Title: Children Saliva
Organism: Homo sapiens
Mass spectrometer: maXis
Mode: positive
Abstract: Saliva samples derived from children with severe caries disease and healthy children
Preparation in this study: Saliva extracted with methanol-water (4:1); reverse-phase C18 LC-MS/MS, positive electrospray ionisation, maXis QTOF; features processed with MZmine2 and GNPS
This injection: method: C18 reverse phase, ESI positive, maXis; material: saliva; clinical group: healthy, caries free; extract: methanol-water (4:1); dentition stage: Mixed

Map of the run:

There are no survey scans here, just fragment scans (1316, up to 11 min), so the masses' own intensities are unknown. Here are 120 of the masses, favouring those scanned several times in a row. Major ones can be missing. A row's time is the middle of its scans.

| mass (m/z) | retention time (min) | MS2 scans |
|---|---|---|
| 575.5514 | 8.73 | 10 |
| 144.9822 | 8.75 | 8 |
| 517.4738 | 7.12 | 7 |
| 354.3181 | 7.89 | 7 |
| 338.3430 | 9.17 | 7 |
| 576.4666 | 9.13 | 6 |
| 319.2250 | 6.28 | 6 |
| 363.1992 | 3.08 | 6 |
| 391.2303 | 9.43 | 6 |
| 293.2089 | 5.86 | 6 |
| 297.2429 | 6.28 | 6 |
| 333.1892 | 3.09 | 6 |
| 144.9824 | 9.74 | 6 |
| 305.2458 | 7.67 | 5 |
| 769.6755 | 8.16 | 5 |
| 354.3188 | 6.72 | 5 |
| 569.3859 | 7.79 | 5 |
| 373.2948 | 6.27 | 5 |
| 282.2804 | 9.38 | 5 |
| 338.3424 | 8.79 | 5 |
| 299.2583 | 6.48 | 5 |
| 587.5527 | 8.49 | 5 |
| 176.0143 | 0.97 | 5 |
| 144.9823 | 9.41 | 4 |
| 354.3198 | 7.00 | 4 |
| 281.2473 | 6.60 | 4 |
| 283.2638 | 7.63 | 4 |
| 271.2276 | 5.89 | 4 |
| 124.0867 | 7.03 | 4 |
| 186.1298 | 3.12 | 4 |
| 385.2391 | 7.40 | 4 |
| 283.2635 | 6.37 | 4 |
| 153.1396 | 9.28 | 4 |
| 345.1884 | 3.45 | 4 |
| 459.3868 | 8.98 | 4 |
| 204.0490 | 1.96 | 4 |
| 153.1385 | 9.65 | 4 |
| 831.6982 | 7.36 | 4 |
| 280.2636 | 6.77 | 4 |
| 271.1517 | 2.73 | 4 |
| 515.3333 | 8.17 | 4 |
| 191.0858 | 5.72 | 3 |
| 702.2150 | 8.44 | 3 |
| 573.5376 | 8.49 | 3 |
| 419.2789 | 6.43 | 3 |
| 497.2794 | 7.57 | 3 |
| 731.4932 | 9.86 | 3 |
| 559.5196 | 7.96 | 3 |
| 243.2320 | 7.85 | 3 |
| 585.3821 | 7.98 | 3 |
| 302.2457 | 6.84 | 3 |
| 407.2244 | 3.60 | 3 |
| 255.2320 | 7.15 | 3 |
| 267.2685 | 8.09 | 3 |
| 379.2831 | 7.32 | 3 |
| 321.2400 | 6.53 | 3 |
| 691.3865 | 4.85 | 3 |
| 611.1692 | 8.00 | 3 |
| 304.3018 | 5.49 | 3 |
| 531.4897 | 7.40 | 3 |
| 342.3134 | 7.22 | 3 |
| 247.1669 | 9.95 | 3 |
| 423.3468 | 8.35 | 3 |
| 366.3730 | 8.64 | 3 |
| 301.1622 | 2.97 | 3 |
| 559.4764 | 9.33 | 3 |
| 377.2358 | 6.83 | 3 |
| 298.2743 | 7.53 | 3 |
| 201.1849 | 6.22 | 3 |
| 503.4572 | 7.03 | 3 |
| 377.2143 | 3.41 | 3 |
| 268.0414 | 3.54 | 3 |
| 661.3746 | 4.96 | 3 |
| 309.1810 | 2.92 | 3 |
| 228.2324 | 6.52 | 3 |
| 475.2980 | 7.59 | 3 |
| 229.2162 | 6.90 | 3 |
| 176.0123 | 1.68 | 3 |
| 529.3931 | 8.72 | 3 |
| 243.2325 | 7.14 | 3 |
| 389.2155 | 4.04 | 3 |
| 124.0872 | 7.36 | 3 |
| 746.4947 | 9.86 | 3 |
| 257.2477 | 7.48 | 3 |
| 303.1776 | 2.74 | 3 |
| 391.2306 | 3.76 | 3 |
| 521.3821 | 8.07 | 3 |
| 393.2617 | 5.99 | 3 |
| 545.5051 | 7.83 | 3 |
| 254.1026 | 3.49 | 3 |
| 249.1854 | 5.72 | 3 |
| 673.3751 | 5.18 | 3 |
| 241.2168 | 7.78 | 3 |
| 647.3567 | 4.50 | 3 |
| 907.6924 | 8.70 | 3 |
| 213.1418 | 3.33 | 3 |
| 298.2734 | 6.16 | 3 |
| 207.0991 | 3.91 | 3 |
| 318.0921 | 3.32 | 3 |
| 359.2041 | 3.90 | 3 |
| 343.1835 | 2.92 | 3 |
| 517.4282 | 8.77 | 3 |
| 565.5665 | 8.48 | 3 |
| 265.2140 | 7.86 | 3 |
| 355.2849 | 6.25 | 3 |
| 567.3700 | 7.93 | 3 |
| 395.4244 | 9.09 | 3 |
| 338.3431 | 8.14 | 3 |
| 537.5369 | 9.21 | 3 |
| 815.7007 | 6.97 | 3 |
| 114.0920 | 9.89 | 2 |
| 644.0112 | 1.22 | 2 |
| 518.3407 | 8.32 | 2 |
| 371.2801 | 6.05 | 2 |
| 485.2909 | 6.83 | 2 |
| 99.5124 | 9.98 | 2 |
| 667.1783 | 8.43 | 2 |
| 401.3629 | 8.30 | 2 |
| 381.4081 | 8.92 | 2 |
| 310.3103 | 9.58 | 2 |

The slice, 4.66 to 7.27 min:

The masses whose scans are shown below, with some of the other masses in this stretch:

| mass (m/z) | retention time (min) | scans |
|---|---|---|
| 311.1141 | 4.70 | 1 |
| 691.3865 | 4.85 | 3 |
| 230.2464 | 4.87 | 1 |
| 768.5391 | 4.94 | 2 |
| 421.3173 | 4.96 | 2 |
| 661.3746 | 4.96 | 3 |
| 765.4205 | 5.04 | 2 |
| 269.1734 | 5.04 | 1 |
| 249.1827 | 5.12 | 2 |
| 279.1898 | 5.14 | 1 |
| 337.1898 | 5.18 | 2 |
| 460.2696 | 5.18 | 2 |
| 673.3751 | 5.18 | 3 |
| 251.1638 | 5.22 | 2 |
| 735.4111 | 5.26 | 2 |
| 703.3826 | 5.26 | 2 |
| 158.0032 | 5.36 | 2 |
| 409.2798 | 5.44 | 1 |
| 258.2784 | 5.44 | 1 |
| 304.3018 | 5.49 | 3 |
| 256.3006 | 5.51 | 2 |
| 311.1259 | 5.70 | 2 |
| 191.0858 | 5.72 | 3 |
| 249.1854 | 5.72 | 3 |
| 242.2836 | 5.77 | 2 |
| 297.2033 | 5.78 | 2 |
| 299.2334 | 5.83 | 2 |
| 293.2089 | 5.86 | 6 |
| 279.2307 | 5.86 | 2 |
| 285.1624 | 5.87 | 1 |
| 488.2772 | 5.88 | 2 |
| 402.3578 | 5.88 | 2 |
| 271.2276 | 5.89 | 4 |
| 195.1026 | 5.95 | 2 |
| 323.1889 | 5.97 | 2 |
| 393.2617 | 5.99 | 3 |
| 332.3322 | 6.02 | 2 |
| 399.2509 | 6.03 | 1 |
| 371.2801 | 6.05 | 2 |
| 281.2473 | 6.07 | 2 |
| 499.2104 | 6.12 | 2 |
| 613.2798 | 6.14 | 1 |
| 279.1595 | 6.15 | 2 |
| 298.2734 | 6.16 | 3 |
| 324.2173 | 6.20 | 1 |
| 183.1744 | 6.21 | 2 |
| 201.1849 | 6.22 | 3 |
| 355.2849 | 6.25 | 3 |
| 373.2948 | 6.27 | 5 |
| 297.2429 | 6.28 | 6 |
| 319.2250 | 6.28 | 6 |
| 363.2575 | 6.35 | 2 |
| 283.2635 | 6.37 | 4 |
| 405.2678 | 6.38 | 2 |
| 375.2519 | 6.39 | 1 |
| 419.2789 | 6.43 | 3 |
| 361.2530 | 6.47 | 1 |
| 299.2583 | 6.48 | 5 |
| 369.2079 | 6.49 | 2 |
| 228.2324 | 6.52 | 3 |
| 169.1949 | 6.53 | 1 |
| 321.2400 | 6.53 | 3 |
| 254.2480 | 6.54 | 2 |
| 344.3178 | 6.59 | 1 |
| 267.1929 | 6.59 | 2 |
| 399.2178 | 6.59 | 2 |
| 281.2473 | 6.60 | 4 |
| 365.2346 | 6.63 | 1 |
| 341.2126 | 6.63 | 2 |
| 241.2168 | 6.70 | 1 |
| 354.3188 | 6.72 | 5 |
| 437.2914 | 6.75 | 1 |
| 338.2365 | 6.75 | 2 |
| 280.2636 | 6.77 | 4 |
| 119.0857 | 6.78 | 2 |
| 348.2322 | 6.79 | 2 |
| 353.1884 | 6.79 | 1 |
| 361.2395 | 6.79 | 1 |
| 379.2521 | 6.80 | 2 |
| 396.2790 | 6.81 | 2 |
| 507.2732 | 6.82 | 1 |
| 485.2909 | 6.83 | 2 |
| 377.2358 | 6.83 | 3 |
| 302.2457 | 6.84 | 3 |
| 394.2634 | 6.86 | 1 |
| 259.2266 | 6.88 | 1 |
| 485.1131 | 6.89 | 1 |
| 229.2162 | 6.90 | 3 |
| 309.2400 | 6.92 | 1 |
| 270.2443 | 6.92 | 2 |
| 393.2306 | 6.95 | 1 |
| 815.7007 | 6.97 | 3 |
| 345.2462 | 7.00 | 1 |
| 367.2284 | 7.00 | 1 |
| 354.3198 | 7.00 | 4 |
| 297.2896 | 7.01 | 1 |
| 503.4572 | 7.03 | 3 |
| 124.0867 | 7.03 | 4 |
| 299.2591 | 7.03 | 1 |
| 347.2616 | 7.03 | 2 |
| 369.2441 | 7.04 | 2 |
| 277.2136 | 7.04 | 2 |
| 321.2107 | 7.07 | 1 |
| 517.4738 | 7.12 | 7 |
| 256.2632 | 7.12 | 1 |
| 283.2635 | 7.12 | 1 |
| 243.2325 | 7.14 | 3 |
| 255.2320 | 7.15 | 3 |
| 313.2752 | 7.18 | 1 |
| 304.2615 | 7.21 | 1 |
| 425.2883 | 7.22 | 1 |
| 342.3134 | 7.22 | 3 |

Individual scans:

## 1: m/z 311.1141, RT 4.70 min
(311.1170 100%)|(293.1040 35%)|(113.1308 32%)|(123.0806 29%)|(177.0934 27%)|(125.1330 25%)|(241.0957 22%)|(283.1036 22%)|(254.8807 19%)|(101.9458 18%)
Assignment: Losses from the precursor: H2O to 293.1040. By mass alone: 125.1330 C9H17+.

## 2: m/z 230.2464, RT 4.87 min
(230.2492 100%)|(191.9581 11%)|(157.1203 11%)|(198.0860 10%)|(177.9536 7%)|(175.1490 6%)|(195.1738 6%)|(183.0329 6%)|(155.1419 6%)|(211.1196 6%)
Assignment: Tentative composition C14H32NO+. A better scan would help confirm this.

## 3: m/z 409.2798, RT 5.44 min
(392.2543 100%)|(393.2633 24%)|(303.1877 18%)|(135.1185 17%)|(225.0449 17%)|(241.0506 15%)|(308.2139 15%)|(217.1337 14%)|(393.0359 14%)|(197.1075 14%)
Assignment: Losses from the precursor: NH3 to 392.2543. Ranked ion formulas (unconfirmed): C21H37N4O4+ 0.73. Under C21H37N4O4+: assigned product ions: 392.2543 C21H34N3O4+, 308.2139 C20H26N3+, 217.1337 C13H17N2O+, 197.1075 C13H13N2+.

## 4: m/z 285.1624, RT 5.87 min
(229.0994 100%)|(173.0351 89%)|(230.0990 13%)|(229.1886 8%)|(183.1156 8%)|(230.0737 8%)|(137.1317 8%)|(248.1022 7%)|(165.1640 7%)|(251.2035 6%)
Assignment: C15H26O3P+; most likely C15H25O3P as [M+H]+. No structure assigned. Estimated probability 0.92. Class: Benzene and substituted derivatives.
Peak assignments:
- 137.1317 C10H17+
- 165.1640 C12H21+
- 173.0351 C7H10O3P+
- 229.0994 C11H18O3P+ loss of C4H8
Chance of each structure for C15H25O3P [M+H]+:
- (2,4-ditert-butylphenoxy)-methylphosphinic acid, CC(C)(C)c1ccc(OP(C)(=O)O)c(C(C)(C)C)c1 (32%)
- (2,4-ditert-butylphenyl) methyl hydrogen phosphite, COP(O)Oc1ccc(C(C)(C)C)cc1C(C)(C)C (18%)
- not listed (50%)

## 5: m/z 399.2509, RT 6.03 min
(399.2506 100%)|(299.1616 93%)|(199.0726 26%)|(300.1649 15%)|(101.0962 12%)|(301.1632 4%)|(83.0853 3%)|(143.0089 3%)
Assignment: Best structure, with high confidence: Tri(butoxyethyl)phosphate, CCCCOCCOP(=O)(OCCOCCCC)OCCOCCCC (C18H39O7P, [M+H]+). Estimated probability 0.93. Class: Organic phosphoric acids and derivatives.
Peak assignments:
- 101.0962 C6H13O+ (piece *CCOCCCC)
- 199.0726 C6H16O5P+
- 299.1616 C12H28O6P+ (piece *OP(=O)(OCCOCCCC)OCCOCCCC)
- 399.2506 C18H40O7P+ precursor
Chance of each structure for C18H39O7P [M+H]+:
- Tri(butoxyethyl)phosphate, CCCCOCCOP(=O)(OCCOCCCC)OCCOCCCC (93%)
- not listed (7%)

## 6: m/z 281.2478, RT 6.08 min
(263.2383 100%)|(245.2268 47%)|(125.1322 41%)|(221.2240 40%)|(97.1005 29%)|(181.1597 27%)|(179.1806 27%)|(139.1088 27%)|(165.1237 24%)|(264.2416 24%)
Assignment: Composition C18H33O2+; not identified further. Estimated probability 1.00.
Peak assignments:
- 97.1005 C7H13+
- 125.1322 C9H17+
- 179.1806 C13H23+
- 181.1597 C12H21O+
- 245.2268 C18H29+ loss of 2 H2O
- 263.2383 C18H31O+ loss of H2O

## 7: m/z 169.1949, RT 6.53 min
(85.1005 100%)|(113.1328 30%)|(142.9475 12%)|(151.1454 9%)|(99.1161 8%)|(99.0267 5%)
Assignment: Composition C12H25+; not identified further. Estimated probability 0.98.
Peak assignments:
- 85.1005 C6H13+ loss of C6H12
- 99.1161 C7H15+ loss of C5H10
- 113.1328 C8H17+ loss of C4H8

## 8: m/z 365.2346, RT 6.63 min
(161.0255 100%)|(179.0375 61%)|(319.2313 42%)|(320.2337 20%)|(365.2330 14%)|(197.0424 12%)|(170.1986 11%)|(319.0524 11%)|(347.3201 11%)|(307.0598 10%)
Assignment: Ranked ion formulas (unconfirmed): C18H37O5S+ 0.24.

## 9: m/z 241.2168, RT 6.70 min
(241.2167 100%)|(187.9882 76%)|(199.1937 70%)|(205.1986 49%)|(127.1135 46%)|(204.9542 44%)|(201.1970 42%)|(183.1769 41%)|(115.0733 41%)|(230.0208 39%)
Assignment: Tentative composition C15H29O2+. Some main peaks are unassigned, so the spectrum may be mixed.

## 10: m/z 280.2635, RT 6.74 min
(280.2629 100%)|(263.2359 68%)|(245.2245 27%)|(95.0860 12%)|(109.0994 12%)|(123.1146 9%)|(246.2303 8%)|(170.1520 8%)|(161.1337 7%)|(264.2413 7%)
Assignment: Composition C18H34NO+; not identified further. Estimated probability 1.00.
Peak assignments:
- 95.0860 C7H11+
- 245.2245 C18H29+ loss of H2O + NH3
- 263.2359 C18H31O+ loss of NH3
- 280.2629 C18H34NO+ precursor

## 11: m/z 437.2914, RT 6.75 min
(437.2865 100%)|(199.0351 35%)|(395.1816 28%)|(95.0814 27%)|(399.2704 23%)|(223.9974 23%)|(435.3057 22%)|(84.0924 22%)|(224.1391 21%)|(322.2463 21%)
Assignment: No annotation.

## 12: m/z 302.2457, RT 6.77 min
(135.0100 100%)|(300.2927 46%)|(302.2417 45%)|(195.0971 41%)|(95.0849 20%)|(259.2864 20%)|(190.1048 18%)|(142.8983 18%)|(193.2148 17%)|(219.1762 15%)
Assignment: Composition C18H33NNaO+; not identified further. Another ion of the same compound would help confirm this. Some main peaks are unassigned, so the spectrum may be mixed.

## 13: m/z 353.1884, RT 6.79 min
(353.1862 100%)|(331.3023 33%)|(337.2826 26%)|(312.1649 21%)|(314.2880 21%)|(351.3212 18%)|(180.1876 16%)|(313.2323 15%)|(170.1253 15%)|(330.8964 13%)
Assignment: Tentative composition C21H25N2O3+. A better scan would help confirm this. Some main peaks are unassigned, so the spectrum may be mixed.

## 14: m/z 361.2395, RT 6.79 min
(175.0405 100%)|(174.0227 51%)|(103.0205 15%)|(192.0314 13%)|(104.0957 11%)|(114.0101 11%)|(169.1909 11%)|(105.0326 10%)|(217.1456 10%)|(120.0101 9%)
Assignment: Tentative composition C22H33O4+. A better scan would help confirm this.

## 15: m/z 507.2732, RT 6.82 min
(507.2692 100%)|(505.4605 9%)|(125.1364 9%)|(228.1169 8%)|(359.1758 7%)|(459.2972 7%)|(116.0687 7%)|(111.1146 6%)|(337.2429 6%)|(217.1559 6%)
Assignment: Tentative composition C29H40NaO6+. Another ion of the same compound would help confirm this.

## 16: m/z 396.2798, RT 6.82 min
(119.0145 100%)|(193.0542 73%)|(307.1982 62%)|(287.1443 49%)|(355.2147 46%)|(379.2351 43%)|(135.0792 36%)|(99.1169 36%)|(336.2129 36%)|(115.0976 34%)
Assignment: By mass alone: 99.1169 C7H15+.

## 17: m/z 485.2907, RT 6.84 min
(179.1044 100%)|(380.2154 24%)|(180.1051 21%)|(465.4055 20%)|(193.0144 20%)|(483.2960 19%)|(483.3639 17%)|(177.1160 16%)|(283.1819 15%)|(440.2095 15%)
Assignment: Tentative composition C29H41O6+. A better scan would help confirm this. Some main peaks are unassigned, so the spectrum may be mixed.

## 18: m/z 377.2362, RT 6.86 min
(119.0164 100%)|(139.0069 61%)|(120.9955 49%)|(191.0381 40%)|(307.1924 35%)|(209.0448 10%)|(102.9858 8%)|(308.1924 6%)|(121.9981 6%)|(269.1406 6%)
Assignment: C19H37O5S+; most likely C19H36O5S as [M+H]+. No structure assigned. Estimated probability 0.74.
Peak assignments:
- 102.9858 C3H3O2S+
- 119.0164 C4H7O2S+
- 120.9955 C3H5O3S+
- 139.0069 C3H7O4S+
- 191.0381 C7H11O4S+
- 269.1406 C11H25O5S+
- 307.1924 C15H31O4S+ loss of C4H6O

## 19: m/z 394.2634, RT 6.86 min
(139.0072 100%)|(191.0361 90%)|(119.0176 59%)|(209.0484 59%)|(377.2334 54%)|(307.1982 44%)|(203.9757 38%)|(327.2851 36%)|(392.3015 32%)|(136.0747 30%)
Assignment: Appears at about the same time as scan 18, and together they fit one molecule, C19H36O5S, as [M+H]+ there and [M+NH4]+ here. So this ion is probably C19H40NO5S+.

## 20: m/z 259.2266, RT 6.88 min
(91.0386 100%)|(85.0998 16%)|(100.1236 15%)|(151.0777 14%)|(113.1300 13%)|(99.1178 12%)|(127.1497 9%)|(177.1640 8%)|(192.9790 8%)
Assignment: Composition C15H31O3+; not identified further. Estimated probability 0.95.
Peak assignments:
- 91.0386 C3H7O3+
- 99.1178 C7H15+
- 177.1640 C13H21+
Chance of each structure for C15H30O3 [M+H]+:
- dodecyl 2-hydroxypropanoate, CCCCCCCCCCCCOC(=O)C(C)O (13%)
- not listed (87%)

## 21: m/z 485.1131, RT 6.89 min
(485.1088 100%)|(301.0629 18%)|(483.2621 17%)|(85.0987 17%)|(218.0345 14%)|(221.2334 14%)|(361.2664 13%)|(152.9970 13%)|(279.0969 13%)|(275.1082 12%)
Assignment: Tentative composition C23H21F3N2NaO3S+. Another ion of the same compound would help confirm this.

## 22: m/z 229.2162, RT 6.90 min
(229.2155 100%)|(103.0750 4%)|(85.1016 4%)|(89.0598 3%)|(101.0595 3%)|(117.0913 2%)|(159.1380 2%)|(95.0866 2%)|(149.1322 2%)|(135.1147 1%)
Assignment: Probably FA 14:0, C14H28O2, as [M+H]+. Estimated probability 0.76.
Peak assignments:
- 85.1016 C6H13+
- 101.0595 C5H9O2+
- 103.0750 C5H11O2+
- 117.0913 C6H13O2+
- 149.1322 C11H17+
- 159.1380 C9H19O2+ loss of C5H10
- 229.2155 C14H29O2+ precursor

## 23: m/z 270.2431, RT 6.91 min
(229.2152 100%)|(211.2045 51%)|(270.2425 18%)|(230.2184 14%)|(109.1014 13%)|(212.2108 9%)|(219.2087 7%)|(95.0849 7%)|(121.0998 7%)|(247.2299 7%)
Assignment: Tentative composition C16H32NO2+. Estimated probability 0.84.
Peak assignments:
- 95.0849 C7H11+
- 109.1014 C8H13+
- 211.2045 C14H27O+ loss of C2H5NO
- 229.2152 C14H29O2+ loss of C2H3N
- 270.2425 C16H32NO2+ precursor

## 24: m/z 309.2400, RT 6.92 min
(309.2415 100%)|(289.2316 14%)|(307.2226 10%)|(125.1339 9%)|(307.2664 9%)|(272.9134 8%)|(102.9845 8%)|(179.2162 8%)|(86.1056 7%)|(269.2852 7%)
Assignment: Tentative composition C17H34NaO3+. Another ion of the same compound would help confirm this.

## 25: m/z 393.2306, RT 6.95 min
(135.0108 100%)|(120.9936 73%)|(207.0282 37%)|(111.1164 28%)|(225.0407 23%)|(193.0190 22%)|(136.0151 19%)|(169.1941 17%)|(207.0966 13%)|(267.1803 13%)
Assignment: By mass alone: 169.1941 C12H25+, 111.1164 C8H15+.

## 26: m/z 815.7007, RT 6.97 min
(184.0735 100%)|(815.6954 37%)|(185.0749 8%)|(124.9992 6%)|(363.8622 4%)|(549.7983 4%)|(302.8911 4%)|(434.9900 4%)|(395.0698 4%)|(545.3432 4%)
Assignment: Lipid: SM 42:1;O2 (C47H95N2O6P, [M+H]+). Only the total of carbons and double bonds is known.
Peak assignments:
- 124.9992 C2H6O4P+
- 184.0735 C5H15NO4P+
- 815.6954 C47H96N2O6P+ precursor

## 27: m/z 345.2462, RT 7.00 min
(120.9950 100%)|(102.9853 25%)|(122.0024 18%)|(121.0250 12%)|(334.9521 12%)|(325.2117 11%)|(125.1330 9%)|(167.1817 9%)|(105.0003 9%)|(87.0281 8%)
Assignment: Tentative composition C19H37O3S+. Estimated probability 0.57.
Peak assignments:
- 102.9853 C3H3O2S+
- 105.0003 C3H5O2S+
- 120.9950 C3H5O3S+
- 125.1330 C9H17+
Chance of each structure for C19H36O3S [M+H]+:
- octyl 3-octoxy-3-sulfanylidenepropanoate, CCCCCCCCOC(=O)CC(=S)OCCCCCCCC (13%)
- not listed (87%)

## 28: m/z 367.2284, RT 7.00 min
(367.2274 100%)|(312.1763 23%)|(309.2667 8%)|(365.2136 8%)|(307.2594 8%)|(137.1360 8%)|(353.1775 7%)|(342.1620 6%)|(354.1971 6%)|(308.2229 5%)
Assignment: Tentative composition C24H31O3+. A better scan would help confirm this.

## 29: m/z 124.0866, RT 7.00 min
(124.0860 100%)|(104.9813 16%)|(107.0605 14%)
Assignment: Composition C6H10N3+; not identified further. A better scan would help confirm this.

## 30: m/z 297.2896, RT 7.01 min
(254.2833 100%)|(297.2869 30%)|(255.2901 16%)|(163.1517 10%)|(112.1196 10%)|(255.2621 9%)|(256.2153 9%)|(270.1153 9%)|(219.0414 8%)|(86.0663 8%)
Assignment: Tentative composition C18H37N2O+. A better scan would help confirm this. Estimated probability 0.83.
Peak assignments:
- 254.2833 C17H36N+ loss of HNCO
- 297.2869 C18H37N2O+ precursor

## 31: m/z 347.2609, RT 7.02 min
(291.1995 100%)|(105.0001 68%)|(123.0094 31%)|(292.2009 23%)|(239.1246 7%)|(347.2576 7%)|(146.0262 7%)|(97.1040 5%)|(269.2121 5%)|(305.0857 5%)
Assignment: Tentative composition C19H39O3S+. A better scan would help confirm this. Estimated probability 0.72.
Peak assignments:
- 105.0001 C3H5O2S+
- 269.2121 C16H29O3+
- 291.1995 C15H31O3S+ loss of C4H8
- 347.2576 C19H39O3S+ precursor

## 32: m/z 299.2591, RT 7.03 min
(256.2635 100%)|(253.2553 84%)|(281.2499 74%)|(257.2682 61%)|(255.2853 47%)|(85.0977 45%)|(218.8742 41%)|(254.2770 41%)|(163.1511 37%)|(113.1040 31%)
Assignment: C18H35O3+; most likely C18H34O3 as [M+H]+. No structure assigned. Some main peaks are unassigned, so the spectrum may be mixed.

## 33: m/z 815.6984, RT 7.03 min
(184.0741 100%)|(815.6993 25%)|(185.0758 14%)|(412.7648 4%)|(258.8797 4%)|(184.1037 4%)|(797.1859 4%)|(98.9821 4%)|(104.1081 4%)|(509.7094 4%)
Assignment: Fragments are those of a sphingomyelin. Mass fits SM 42:1;O2, C47H95N2O6P, as [M+H]+. Sum composition; the individual chains are not resolved.
Peak assignments:
- 184.0741 C5H15NO4P+
- 815.6993 C47H96N2O6P+ precursor

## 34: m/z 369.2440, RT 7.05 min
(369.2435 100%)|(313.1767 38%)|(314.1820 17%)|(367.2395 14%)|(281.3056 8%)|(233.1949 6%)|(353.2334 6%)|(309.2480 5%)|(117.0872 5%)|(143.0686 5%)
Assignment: Tentative composition C19H38NaO3S+. Another ion of the same compound would help confirm this.

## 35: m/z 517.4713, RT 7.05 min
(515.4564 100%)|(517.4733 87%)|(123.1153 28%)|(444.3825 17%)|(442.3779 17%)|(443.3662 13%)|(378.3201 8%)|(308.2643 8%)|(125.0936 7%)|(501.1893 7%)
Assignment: Ranked ion formulas (unconfirmed): C33H61N2O2+ 0.13.

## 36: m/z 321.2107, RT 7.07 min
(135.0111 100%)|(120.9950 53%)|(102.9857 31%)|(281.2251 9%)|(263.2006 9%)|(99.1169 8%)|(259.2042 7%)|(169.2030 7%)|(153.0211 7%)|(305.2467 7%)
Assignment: C16H33O4S+; most likely C16H32O4S as [M+H]+. No structure assigned. Estimated probability 0.91.
Peak assignments:
- 99.1169 C7H15+
- 102.9857 C3H3O2S+
- 120.9950 C3H5O3S+
- 135.0111 C4H7O3S+
- 153.0211 C4H9O4S+

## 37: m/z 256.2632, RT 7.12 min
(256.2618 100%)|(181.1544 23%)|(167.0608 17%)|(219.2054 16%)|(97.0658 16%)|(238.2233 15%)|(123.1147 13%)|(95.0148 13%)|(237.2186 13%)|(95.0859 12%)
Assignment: Tentative composition C16H34NO+. A better scan would help confirm this. Some main peaks are unassigned, so the spectrum may be mixed.

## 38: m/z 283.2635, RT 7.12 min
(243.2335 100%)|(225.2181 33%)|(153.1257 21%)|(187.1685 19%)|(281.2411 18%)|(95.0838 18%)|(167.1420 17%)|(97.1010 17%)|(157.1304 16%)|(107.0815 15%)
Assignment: C18H35O2+; most likely C18H34O2 as [M+H]+. No structure assigned.

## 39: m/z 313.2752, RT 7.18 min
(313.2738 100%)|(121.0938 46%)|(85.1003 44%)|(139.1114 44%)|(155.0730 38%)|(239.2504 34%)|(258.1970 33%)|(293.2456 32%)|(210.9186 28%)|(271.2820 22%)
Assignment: Tentative composition C19H37O3+. A better scan would help confirm this.

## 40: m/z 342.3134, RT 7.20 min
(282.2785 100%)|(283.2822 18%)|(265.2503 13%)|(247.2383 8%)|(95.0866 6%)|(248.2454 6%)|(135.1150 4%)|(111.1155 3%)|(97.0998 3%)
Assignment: By mass alone: 95.0866 C7H11+. Ranked ion formulas (unconfirmed): C19H40N3O2+ 0.08.

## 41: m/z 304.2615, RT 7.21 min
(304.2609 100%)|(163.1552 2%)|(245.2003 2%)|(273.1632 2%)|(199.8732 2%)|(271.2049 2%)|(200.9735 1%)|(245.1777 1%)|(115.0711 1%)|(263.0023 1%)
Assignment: Composition C18H35NNaO+; not identified further. Another ion of the same compound would help confirm this.

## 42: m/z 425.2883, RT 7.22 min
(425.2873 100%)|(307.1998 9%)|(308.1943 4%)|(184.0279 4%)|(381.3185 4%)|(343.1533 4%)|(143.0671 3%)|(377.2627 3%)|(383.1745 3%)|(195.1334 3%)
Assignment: Tentative composition C22H42NaO6+. Another ion of the same compound would help confirm this.

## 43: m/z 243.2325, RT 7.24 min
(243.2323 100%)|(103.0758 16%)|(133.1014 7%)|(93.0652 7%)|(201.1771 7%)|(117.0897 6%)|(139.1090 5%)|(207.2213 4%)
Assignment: C15H31O2+; most likely C15H30O2 as [M+H]+. No structure assigned.

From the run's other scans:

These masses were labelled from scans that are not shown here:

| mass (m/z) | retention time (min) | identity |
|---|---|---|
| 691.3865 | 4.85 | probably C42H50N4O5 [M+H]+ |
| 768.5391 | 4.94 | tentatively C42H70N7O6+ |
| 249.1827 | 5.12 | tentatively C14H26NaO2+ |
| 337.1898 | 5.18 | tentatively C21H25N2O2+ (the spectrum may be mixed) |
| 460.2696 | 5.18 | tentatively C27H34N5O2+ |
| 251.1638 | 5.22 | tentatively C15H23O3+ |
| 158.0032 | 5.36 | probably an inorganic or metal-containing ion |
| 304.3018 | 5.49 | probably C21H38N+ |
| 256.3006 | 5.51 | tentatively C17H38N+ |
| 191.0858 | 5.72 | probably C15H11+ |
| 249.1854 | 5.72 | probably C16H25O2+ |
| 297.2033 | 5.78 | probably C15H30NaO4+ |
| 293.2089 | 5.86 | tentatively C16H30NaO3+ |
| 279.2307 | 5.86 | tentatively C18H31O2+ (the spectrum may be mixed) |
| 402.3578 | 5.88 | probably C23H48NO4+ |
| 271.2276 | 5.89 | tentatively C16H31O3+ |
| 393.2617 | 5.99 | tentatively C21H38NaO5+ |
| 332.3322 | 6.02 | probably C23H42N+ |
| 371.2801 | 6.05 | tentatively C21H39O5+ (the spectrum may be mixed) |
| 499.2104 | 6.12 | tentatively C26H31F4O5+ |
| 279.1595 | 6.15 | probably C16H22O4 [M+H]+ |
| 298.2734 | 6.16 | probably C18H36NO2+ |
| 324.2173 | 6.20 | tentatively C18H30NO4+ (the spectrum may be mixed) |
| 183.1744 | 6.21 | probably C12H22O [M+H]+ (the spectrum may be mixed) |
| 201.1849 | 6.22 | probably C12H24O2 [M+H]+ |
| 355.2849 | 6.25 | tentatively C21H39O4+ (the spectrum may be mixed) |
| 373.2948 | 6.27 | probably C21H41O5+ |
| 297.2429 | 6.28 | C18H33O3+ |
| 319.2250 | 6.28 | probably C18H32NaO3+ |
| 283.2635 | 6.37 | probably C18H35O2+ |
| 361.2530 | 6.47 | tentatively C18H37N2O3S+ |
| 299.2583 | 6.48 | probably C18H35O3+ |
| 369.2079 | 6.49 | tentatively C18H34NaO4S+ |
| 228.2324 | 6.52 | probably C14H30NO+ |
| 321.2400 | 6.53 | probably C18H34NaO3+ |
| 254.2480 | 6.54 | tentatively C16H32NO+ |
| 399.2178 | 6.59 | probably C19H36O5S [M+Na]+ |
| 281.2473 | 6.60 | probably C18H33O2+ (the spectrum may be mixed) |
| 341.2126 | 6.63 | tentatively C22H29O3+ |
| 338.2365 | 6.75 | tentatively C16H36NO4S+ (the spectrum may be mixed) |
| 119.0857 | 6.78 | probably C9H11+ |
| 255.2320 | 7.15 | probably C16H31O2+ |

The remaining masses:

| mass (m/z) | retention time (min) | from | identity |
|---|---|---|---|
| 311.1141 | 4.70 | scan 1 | unlabelled |
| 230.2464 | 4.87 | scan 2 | tentatively C14H32NO+ |
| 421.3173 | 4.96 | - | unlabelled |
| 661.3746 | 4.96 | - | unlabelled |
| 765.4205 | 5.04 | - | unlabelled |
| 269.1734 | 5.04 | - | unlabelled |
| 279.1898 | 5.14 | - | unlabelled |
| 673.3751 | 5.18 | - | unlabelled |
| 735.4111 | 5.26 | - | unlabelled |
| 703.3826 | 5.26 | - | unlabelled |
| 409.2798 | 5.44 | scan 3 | unlabelled |
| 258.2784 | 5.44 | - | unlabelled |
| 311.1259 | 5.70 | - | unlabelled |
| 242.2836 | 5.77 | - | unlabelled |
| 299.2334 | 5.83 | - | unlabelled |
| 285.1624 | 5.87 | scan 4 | probably C15H25O3P [M+H]+ |
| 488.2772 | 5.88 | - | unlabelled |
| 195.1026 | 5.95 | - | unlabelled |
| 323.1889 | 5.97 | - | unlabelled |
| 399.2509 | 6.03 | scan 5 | Tri(butoxyethyl)phosphate, C18H39O7P [M+H]+, usually a lab contaminant |
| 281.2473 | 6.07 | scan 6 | C18H33O2+ |
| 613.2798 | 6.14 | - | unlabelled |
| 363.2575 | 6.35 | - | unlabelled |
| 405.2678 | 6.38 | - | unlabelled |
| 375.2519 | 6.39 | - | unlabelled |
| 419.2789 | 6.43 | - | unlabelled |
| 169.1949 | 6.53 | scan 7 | C12H25+ |
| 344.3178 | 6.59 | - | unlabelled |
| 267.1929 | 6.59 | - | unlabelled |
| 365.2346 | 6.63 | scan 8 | unlabelled |
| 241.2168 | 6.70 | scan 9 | tentatively C15H29O2+ (the spectrum may be mixed) |
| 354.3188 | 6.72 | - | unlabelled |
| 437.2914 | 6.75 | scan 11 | unlabelled |
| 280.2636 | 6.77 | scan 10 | C18H34NO+ |
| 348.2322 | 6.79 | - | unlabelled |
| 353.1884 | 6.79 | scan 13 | tentatively C21H25N2O3+ (the spectrum may be mixed) |
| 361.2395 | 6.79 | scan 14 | tentatively C22H33O4+ |
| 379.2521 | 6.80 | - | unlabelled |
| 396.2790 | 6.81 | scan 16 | unlabelled |
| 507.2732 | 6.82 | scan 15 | tentatively C29H40NaO6+ |
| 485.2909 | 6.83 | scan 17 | tentatively C29H41O6+ (the spectrum may be mixed) |
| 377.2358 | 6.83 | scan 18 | probably C19H36O5S [M+H]+ |
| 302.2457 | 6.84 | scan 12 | probably C18H33NNaO+ (the spectrum may be mixed) |
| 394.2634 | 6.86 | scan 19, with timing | probably [M+NH4]+ of the molecule that gives 377.2358 (C19H36O5S) |
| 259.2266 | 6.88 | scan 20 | C15H31O3+ |
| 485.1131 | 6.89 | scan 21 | tentatively C23H21F3N2NaO3S+ |
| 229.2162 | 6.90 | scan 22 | likely FA 14:0, C14H28O2 [M+H]+ |
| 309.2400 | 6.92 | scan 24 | tentatively C17H34NaO3+ |
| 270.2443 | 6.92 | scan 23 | tentatively C16H32NO2+ |
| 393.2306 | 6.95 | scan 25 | unlabelled |
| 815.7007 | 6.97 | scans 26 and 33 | SM 42:1;O2, C47H95N2O6P [M+H]+ |
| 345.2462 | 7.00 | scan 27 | tentatively C19H37O3S+ |
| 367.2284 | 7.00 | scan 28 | tentatively C24H31O3+ |
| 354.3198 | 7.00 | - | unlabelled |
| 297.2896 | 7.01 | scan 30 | tentatively C18H37N2O+ |
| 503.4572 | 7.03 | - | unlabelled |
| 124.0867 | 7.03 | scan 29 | probably C6H10N3+ |
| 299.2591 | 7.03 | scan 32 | probably C18H34O3 [M+H]+ (the spectrum may be mixed) |
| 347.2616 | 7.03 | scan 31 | tentatively C19H39O3S+ |
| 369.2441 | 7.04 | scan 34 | tentatively C19H38NaO3S+ |
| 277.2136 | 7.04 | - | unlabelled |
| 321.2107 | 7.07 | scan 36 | probably C16H32O4S [M+H]+ |
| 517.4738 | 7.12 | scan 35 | unlabelled |
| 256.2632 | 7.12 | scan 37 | tentatively C16H34NO+ (the spectrum may be mixed) |
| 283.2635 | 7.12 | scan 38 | probably C18H34O2 [M+H]+ |
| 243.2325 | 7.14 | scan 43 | probably C15H30O2 [M+H]+ |
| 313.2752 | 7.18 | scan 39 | tentatively C19H37O3+ |
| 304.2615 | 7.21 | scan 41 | probably C18H35NNaO+ |
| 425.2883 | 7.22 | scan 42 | tentatively C22H42NaO6+ |
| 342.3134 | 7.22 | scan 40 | unlabelled |

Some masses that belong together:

- At 6.83 min, 2 masses probably come from one molecule, C19H36O5S: 377.2358 [M+H]+ and 394.2634 [M+NH4]+.